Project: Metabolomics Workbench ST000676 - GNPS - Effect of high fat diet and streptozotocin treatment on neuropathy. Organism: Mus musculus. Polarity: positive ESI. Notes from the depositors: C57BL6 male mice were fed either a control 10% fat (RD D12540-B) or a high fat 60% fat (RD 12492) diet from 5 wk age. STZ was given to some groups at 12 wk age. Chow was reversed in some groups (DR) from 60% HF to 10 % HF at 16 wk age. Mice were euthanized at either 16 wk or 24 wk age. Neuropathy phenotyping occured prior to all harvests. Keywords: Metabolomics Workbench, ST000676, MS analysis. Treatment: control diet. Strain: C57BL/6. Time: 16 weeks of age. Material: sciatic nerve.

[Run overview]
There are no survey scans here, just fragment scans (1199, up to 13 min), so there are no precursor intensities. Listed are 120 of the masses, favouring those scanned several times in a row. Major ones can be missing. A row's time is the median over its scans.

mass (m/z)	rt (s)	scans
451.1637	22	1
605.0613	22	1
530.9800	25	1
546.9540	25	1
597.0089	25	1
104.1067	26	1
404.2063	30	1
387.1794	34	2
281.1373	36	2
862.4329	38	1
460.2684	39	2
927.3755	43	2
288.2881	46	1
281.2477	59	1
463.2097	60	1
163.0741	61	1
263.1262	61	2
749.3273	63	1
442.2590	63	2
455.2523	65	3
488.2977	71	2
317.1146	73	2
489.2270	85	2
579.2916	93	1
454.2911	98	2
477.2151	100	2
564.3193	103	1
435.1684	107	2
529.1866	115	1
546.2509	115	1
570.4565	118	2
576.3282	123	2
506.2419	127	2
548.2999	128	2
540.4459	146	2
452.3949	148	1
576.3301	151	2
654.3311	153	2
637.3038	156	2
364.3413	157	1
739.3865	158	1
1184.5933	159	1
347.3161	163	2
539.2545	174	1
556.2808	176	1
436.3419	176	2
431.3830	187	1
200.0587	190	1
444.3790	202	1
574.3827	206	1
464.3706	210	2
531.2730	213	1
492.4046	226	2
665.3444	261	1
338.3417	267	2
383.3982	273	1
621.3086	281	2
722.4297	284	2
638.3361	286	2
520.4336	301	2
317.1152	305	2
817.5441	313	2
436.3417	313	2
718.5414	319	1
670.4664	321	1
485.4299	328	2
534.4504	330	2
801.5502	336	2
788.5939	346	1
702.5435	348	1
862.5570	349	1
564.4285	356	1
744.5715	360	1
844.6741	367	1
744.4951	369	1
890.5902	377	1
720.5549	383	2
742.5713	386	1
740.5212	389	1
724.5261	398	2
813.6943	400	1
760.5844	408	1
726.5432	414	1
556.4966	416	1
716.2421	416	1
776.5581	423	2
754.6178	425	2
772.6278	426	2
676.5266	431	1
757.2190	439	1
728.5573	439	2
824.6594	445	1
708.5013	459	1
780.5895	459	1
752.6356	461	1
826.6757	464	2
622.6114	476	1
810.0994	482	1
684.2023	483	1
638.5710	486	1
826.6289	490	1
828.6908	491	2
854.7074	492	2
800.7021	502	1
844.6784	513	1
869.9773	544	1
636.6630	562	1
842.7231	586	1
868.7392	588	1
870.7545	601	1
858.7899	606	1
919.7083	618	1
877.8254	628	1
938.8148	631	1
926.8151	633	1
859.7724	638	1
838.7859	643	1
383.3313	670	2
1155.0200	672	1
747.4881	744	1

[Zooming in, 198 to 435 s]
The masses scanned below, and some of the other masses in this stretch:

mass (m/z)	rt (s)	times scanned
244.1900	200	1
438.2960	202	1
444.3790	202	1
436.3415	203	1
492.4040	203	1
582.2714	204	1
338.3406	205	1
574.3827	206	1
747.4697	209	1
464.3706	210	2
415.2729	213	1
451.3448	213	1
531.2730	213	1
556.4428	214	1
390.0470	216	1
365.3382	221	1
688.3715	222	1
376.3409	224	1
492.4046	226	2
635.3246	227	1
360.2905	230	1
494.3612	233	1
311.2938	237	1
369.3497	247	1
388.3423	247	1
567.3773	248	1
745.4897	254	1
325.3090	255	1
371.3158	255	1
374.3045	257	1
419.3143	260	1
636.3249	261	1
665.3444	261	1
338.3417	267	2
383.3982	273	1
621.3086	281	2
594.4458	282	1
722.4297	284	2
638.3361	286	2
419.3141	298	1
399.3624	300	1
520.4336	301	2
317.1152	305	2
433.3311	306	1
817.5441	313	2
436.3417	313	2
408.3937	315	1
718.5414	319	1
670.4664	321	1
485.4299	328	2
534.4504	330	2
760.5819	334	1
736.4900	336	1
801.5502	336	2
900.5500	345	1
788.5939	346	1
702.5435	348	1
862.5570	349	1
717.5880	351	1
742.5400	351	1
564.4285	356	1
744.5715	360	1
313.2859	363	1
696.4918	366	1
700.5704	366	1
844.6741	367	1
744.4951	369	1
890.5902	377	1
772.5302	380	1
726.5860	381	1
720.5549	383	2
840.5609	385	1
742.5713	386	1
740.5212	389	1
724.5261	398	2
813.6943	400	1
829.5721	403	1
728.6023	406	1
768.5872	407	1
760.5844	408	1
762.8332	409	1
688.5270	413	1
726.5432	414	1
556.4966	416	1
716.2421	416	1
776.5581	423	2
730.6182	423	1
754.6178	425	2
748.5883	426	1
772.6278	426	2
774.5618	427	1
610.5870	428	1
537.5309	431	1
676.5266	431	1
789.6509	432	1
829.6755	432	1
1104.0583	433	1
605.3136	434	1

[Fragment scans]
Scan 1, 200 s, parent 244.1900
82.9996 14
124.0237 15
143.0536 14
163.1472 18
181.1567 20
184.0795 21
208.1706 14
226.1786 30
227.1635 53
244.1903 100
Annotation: Composition C13H26NO3+; not identified further. A better scan would help confirm this.

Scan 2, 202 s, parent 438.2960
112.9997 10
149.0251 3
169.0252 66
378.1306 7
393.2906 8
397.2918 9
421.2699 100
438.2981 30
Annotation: Precursor loses NH3 to 421.2699. Ranked ion formulas (unconfirmed): C21H45NO6P+ 0.42. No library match.

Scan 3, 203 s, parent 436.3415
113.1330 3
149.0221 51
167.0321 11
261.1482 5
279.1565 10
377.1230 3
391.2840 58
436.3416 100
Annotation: Best ion formula, uncertain: C26H46NO4+. A better scan would help confirm this. Confidence 0.70.
Peaks:
113.1330 = C8H17+
149.0221 = C8H5O3+
391.2840 = C24H39O4+ loss of C2H7N
436.3416 = C26H46NO4+ (precursor)
Structure candidates for C26H42O4 [M+NH4]+, most likely first:
Dinonyl phthalate, CCCCCCCCCOC(=O)c1ccccc1C(=O)OCCCCCCCCC, p=0.08
Octyl decyl phthalate, CCCCCCCCCCOC(=O)c1ccccc1C(=O)OCCCCCCCC, p=0.04
2-octadecoxycarbonylbenzoic acid, CCCCCCCCCCCCCCCCCCOC(=O)c1ccccc1C(=O)O, p=0.03
other, p=0.85

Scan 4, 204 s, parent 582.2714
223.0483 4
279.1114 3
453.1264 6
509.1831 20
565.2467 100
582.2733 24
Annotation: Best ion formula, uncertain: C29H46NO7P2+. Confidence 0.59.
Peaks:
223.0483 = C4H17O6P2+
509.1831 = C25H35O7P2+ loss of C4H11N
565.2467 = C29H43O7P2+ loss of NH3
582.2733 = C29H46NO7P2+ (precursor)

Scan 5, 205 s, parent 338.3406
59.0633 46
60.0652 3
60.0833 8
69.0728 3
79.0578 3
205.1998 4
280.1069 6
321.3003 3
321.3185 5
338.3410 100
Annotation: Composition C22H44NO+; not identified further. A better scan would help confirm this.

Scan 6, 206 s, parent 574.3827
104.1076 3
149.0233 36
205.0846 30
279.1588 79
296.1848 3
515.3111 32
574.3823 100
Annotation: C28H58NNaO7P+; most likely C28H58NO7P as [M+Na]+. No structure assigned. Confidence 0.77.
Peaks:
149.0233 = C8H5O3+
205.0846 = C12H13O3+
279.1588 = C16H23O4+
515.3111 = C25H49NaO7P+ loss of C3H9N
574.3823 = C28H58NNaO7P+ (precursor)

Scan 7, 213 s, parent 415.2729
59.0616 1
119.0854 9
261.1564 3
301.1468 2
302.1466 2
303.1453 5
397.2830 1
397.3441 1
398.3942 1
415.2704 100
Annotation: Low-mass fragments fit 119.0854 C9H11+. No formula scored well. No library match.

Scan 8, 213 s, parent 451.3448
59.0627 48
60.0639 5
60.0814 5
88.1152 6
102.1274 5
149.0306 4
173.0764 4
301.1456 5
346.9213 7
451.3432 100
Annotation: Low-mass fragments fit 102.1274 C6H16N+, 60.0814 C3H10N+. No formula scored well. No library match.

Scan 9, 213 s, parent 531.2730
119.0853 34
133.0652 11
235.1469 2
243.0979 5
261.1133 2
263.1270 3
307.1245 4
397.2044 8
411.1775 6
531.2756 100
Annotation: Best ion formula, uncertain: C33H39O6+. This ion alone may not settle the call. Confidence 0.78.
Peaks:
119.0853 = C9H11+
133.0652 = C9H9O+
235.1469 = C18H19+
263.1270 = C15H19O4+
411.1775 = C24H27O6+ loss of C9H12
531.2756 = C33H39O6+ (precursor)

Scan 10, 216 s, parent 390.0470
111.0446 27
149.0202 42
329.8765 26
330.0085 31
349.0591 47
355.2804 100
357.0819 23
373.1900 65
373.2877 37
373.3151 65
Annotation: Low-mass fragments fit 111.0446 C6H7O2+. No formula scored well. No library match.

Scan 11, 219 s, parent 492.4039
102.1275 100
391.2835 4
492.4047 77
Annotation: Best ion formula, uncertain: C30H54NO4+. Confidence 0.81.

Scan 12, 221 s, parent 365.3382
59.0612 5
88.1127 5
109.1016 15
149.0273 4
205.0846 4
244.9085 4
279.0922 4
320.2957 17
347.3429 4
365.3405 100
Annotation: Low-mass fragments fit 109.1016 C8H13+, 88.1127 C5H14N+, 59.0612 C2H7N2+. No formula scored well. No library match.

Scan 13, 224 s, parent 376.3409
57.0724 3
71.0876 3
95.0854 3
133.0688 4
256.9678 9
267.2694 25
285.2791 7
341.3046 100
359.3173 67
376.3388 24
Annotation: A weak lead: MG 18:0, C21H42O4, [M+NH4]+. A better scan would help confirm this. Confidence 0.53.
Peaks:
285.2791 = C18H37O2+ loss of C3H9NO2
341.3046 = C21H41O3+ loss of H2O + NH3
376.3388 = C21H46NO4+ (precursor)

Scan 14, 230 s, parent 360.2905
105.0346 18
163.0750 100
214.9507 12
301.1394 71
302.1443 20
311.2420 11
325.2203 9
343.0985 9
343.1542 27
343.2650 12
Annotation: Best ion formula, uncertain: C23H38NO2+. A better scan would help confirm this.

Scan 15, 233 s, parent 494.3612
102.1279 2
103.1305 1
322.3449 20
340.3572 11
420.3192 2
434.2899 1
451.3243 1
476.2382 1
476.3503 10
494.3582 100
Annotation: Likely the lipid LPE O-20:1 (C25H52NO6P, [M+H]+). Confidence 0.89.
Peaks:
102.1279 = C6H16N+
322.3449 = C22H44N+ loss of C3H9O6P
340.3572 = C22H46NO+ loss of C3H7O5P
476.3503 = C25H51NO5P+ loss of H2O
494.3582 = C25H53NO6P+ (precursor)

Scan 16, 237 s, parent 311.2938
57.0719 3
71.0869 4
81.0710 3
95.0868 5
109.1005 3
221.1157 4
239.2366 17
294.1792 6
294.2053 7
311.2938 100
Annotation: Composition C20H39O2+; not identified further. A better scan would help confirm this.

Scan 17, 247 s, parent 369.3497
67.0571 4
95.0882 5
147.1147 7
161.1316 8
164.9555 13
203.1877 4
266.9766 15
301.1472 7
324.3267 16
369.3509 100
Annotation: Best ion formula, uncertain: C27H45+. A better scan would help confirm this.

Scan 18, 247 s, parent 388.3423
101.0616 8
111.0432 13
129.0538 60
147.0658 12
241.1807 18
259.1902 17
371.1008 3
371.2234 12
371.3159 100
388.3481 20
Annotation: Likely Di(2-ethylhexyl) adipate, CCCCC(CC)COC(=O)CCCCC(=O)OCC(CC)CCCC (C22H42O4, [M+NH4]+). Confidence 0.84. Likely class: Fatty Acyls.
Peaks:
111.0432 = C6H7O2+
129.0538 = C6H9O3+
147.0658 = C6H11O4+
259.1902 = C14H27O4+ (*OC(=O)CCCCC(=O)OCC(CC)CCCC)
371.3159 = C22H43O4+ loss of NH3
Structure candidates for C22H42O4 [M+NH4]+, most likely first:
Di(2-ethylhexyl) adipate, CCCCC(CC)COC(=O)CCCCC(=O)OCC(CC)CCCC, p=0.84
Dioctyl adipate, CCCCCCCCOC(=O)CCCCC(=O)OCCCCCCCC, p=0.07
other, p=0.09

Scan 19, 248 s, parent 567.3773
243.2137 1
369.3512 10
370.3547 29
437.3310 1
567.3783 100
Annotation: Best ion formula, uncertain: C29H56N2NaO5S+. This ion alone may not settle the call. Confidence 0.69.
Peaks:
369.3512 = C27H45+
567.3783 = C29H56N2NaO5S+ (precursor)

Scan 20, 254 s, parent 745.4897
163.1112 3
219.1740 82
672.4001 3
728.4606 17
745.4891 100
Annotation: [M+NH4]+ of C44H61N3O6; best candidate, uncertain: CC(C)(C)c1cc(Cn2c(=O)n(Cc3cc(C(C)(C)C)c(O)c(C(C)(C)C)c3)c(=O)n(Cc3cc(C(C)(C)C)c(O)c(C(C)(C)C)c3)c2=O)ccc1O. Confidence 0.67.
Peaks:
163.1112 = C11H15O+
219.1740 = C15H23O+
728.4606 = C44H62N3O6+ loss of NH3
745.4891 = C44H65N4O6+ (precursor)
Structure candidates for C44H61N3O6 [M+NH4]+, most likely first:
CC(C)(C)c1cc(Cn2c(=O)n(Cc3cc(C(C)(C)C)c(O)c(C(C)(C)C)c3)c(=O)n(Cc3cc(C(C)(C)C)c(O)c(C(C)(C)C)c3)c2=O)ccc1O, p=0.67
other, p=0.33

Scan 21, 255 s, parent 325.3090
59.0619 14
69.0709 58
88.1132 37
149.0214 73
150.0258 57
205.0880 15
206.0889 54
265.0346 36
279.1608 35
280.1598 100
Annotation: Best ion formula, uncertain: C21H41O2+. A better scan would help confirm this.

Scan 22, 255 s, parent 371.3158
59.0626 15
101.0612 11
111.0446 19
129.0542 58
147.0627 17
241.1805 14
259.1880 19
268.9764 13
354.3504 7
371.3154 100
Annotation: Composition C22H43O4+; not identified further. A better scan would help confirm this. Confidence 0.97.
Peaks:
111.0446 = C6H7O2+
129.0542 = C6H9O3+
241.1805 = C14H25O3+ loss of C8H18O
371.3154 = C22H43O4+ (precursor)

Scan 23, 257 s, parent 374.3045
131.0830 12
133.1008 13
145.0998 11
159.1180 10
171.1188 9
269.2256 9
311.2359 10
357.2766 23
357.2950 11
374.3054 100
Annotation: Composition C24H40NO2+; not identified further. A better scan would help confirm this.

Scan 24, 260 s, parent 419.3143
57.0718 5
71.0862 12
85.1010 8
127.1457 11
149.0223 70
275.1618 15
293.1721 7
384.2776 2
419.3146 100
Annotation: C26H43O4+; most likely C26H42O4 as [M+H]+. No structure assigned. Confidence 0.76. Likely class: Benzene and substituted derivatives. A better scan would help confirm this.
Peaks:
71.0862 = C5H11+
85.1010 = C6H13+
149.0223 = C8H5O3+
275.1618 = C17H23O3+ loss of C9H20O
419.3146 = C26H43O4+ (precursor)
Structure candidates for C26H42O4 [M+H]+, most likely first:
Diisononyl phthalate, CC(C)CCCCCCOC(=O)c1ccccc1C(=O)OCCCCCCC(C)C, p=0.12
2-(15-methylheptadecoxycarbonyl)benzoic acid, CCC(C)CCCCCCCCCCCCCCOC(=O)c1ccccc1C(=O)O, p=0.11
2-(16-methylheptadecoxycarbonyl)benzoic acid, CC(C)CCCCCCCCCCCCCCCOC(=O)c1ccccc1C(=O)O, p=0.08
bis(4,5-dimethylheptyl) benzene-1,2-dicarboxylate, CCC(C)C(C)CCCOC(=O)c1ccccc1C(=O)OCCCC(C)C(C)CC, p=0.06
CCCCCCCCCCCCOC(=O)c1ccccc1C(=O)OC(C)C(C)(C)C, p=0.04
other, p=0.59

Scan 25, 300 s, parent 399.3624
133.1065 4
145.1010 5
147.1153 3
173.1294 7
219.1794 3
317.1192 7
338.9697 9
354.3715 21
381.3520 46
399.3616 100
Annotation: C28H47O+; most likely C28H46O as [M+H]+. No structure assigned. Confidence 0.85. Likely class: Steroids and steroid derivatives.
Peaks:
145.1010 = C11H13+
381.3520 = C28H45+ loss of H2O
399.3616 = C28H47O+ (precursor)
Structure candidates for C28H46O [M+H]+, most likely first:
fecosterol, C=C(CCC(C)C1CCC2C3=C(CCC21C)C1(C)CCC(O)CC1CC3)C(C)C, p=0.27
4alpha-methylzymosterol, CC(C)=CCCC(C)C1CCC2C3=C(CCC21C)C1(C)CCC(O)C(C)C1CC3, p=0.14
ergosta-5,7-dien-3betabeta-ol, CC(C)C(C)CCC(C)C1CCC2C3=CC=C4CC(O)CCC4(C)C3CCC21C, p=0.08
other, p=0.51

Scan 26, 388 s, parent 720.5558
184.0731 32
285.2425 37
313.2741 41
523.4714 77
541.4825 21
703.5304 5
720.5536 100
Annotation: Best ion formula, uncertain: C39H79NO8P+. A better scan would help confirm this. Confidence 0.89.
Peaks:
184.0731 = C5H15NO4P+
285.2425 = C17H33O3+
313.2741 = C19H37O3+
523.4714 = C33H63O4+ loss of C6H16NO4P
541.4825 = C33H65O5+ loss of C6H14NO3P
720.5536 = C39H79NO8P+ (precursor)

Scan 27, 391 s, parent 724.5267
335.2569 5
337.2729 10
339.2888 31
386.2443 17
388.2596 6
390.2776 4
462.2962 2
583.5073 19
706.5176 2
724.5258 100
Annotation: A weak lead: PE O-36:5, C41H74NO7P, [M+H]+. Confidence 0.64.
Peaks:
335.2569 = C21H35O3+
337.2729 = C21H37O3+
339.2888 = C21H39O3+
386.2443 = C20H37NO4P+
388.2596 = C20H39NO4P+
462.2962 = C23H45NO6P+
583.5073 = C39H67O3+ loss of C2H8NO4P
706.5176 = C41H73NO6P+ loss of H2O
724.5258 = C41H75NO7P+ (precursor)

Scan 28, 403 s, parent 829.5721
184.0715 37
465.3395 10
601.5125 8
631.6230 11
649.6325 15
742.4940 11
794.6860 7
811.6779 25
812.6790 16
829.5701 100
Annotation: Best ion formula, uncertain: C44H82N2O10P+.

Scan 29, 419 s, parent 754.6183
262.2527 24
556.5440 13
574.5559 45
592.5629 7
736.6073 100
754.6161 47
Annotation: A weak lead: HexCer 38:2;O2, C44H83NO8, [M+H]+. Confidence 0.65.
Peaks:
262.2527 = C18H32N+
556.5440 = C38H70NO+ loss of C6H14O7
574.5559 = C38H72NO2+ loss of C6H12O6
592.5629 = C38H74NO3+ loss of C6H10O5
736.6073 = C44H82NO7+ loss of H2O
754.6161 = C44H84NO8+ (precursor)

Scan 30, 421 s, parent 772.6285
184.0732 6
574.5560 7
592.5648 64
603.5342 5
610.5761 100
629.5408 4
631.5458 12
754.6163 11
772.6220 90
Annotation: Precursor loses H2O to 754.6163, C6H10O5 to 610.5761, C6H12O6 to 592.5648. No formula scored well. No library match.

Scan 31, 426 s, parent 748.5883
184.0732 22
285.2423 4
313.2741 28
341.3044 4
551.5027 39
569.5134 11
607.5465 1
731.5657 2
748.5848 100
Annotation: Ranked ion formulas (unconfirmed): C41H82NO10+ 0.37. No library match.

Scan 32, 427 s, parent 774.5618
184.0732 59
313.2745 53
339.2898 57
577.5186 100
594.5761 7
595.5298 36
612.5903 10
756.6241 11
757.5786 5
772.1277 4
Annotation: C42H81NO9P+; most likely C42H80NO9P as [M+H]+. No structure assigned. Confidence 0.70. Likely class: Glycerophospholipids.
Peaks:
184.0732 = C5H15NO4P+
313.2745 = C19H37O3+
339.2898 = C21H39O3+
577.5186 = C37H69O4+ loss of C5H12NO5P
595.5298 = C37H71O5+ loss of C5H10NO4P
612.5903 = C38H78NO4+ loss of C4H3O5P

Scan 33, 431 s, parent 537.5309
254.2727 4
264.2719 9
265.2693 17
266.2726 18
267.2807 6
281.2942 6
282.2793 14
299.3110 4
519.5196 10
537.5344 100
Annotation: Best ion formula, uncertain: C34H69N2O2+.

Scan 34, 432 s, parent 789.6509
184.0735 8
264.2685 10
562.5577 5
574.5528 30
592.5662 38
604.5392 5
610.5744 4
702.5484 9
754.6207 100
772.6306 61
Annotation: Best ion formula, uncertain: C44H89N2O9+. Confidence 0.69.
Peaks:
264.2685 = C18H34N+
562.5577 = C37H72NO2+
592.5662 = C38H74NO3+ loss of C6H15NO6
610.5744 = C38H76NO4+ loss of C6H13NO5
702.5484 = C39H76NO9+ loss of C5H13N
754.6207 = C44H84NO8+ loss of H2O + NH3
772.6306 = C44H86NO9+ loss of NH3

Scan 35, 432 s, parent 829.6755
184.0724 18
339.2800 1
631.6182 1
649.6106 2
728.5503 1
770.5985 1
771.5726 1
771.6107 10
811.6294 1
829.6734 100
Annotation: Best ion formula, uncertain: C47H94N2O7P+. A better scan would help confirm this. Confidence 0.59.
Peaks:
184.0724 = C5H15NO4P+
631.6182 = C46H79+
829.6734 = C47H94N2O7P+ (precursor)

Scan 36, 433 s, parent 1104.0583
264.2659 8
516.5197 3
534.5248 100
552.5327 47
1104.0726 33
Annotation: Best ion formula, uncertain: C70H139N2O6+. Much of the strong signal is not assigned to this ion.

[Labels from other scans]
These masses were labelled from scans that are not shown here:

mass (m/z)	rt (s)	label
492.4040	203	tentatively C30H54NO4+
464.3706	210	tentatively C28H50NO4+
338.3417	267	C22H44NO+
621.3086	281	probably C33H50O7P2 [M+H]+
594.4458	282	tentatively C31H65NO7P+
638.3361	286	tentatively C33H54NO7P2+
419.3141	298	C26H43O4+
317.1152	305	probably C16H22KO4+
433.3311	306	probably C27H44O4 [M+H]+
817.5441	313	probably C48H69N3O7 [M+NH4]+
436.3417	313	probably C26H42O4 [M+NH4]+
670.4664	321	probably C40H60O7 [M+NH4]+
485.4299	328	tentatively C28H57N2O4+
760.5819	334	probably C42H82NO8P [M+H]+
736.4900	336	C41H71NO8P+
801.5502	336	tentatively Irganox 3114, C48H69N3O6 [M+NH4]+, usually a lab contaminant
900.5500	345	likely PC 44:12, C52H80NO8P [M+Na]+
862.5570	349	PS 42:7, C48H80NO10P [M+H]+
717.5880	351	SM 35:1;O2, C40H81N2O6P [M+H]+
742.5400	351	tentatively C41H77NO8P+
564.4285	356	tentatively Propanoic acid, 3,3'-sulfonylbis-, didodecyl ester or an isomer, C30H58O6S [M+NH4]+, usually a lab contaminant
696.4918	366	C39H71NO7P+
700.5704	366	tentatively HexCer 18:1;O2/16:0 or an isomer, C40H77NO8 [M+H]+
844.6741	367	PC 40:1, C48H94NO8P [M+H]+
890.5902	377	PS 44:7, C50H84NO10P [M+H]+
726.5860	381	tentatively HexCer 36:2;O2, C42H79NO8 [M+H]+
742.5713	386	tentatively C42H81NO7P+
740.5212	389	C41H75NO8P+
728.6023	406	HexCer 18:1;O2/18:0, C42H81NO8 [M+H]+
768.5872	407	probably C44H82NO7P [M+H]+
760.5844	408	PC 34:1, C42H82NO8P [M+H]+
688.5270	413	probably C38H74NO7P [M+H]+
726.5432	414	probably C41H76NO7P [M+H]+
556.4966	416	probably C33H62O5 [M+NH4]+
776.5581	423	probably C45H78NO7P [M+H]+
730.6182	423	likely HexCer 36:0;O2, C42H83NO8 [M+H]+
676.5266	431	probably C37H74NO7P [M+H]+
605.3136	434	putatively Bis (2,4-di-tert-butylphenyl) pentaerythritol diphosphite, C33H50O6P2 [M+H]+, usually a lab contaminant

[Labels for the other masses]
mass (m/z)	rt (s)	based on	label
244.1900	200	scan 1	probably C13H26NO3+
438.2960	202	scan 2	unlabelled
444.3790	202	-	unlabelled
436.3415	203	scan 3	tentatively C26H46NO4+
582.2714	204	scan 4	tentatively C29H46NO7P2+
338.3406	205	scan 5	probably C22H44NO+
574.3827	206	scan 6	probably C28H58NO7P [M+Na]+
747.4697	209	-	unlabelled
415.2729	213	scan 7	unlabelled
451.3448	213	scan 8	unlabelled
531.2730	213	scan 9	tentatively C33H39O6+
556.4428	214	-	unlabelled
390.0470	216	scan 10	unlabelled
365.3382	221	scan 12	unlabelled
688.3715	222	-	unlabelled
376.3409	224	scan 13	tentatively MG 18:0, C21H42O4 [M+NH4]+
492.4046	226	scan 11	tentatively C30H54NO4+
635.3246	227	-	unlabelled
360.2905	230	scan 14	tentatively C23H38NO2+
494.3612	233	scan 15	likely LPE O-20:1, C25H52NO6P [M+H]+
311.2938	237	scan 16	probably C20H39O2+
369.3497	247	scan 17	tentatively C27H45+
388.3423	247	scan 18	likely Di(2-ethylhexyl) adipate, C22H42O4 [M+NH4]+, usually a lab contaminant
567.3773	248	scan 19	tentatively C29H56N2NaO5S+
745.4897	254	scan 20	tentatively CC(C)(C)c1cc(Cn2c(=O)n(Cc3cc(C(C)(C)C)c(O)c(C(C)(C)C)c3)c(=O)n(Cc3cc(C(C)(C)C)c(O)c(C(C)(C)C)c3)c2=O)ccc1O, C44H61N3O6 [M+NH4]+, usually a lab contaminant
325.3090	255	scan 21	tentatively C21H41O2+
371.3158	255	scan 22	probably C22H43O4+
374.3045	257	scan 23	probably C24H40NO2+
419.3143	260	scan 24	probably C26H42O4 [M+H]+
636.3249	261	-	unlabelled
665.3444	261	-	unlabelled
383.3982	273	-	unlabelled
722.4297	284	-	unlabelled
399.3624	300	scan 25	probably C28H46O [M+H]+
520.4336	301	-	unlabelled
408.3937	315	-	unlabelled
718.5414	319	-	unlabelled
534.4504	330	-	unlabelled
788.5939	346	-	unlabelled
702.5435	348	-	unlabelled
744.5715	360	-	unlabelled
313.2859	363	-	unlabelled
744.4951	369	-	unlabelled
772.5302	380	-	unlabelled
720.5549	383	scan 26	tentatively C39H79NO8P+
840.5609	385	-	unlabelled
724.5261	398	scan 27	tentatively PE O-36:5, C41H74NO7P [M+H]+
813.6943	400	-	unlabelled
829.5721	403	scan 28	tentatively C44H82N2O10P+
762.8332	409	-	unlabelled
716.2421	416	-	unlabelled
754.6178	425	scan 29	tentatively HexCer 38:2;O2, C44H83NO8 [M+H]+
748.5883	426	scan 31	unlabelled
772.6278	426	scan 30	unlabelled
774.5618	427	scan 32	probably C42H80NO9P [M+H]+
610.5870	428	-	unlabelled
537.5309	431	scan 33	tentatively C34H69N2O2+
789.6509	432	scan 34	tentatively C44H89N2O9+
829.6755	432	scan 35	tentatively C47H94N2O7P+
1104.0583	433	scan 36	tentatively C70H139N2O6+ (the spectrum may be mixed)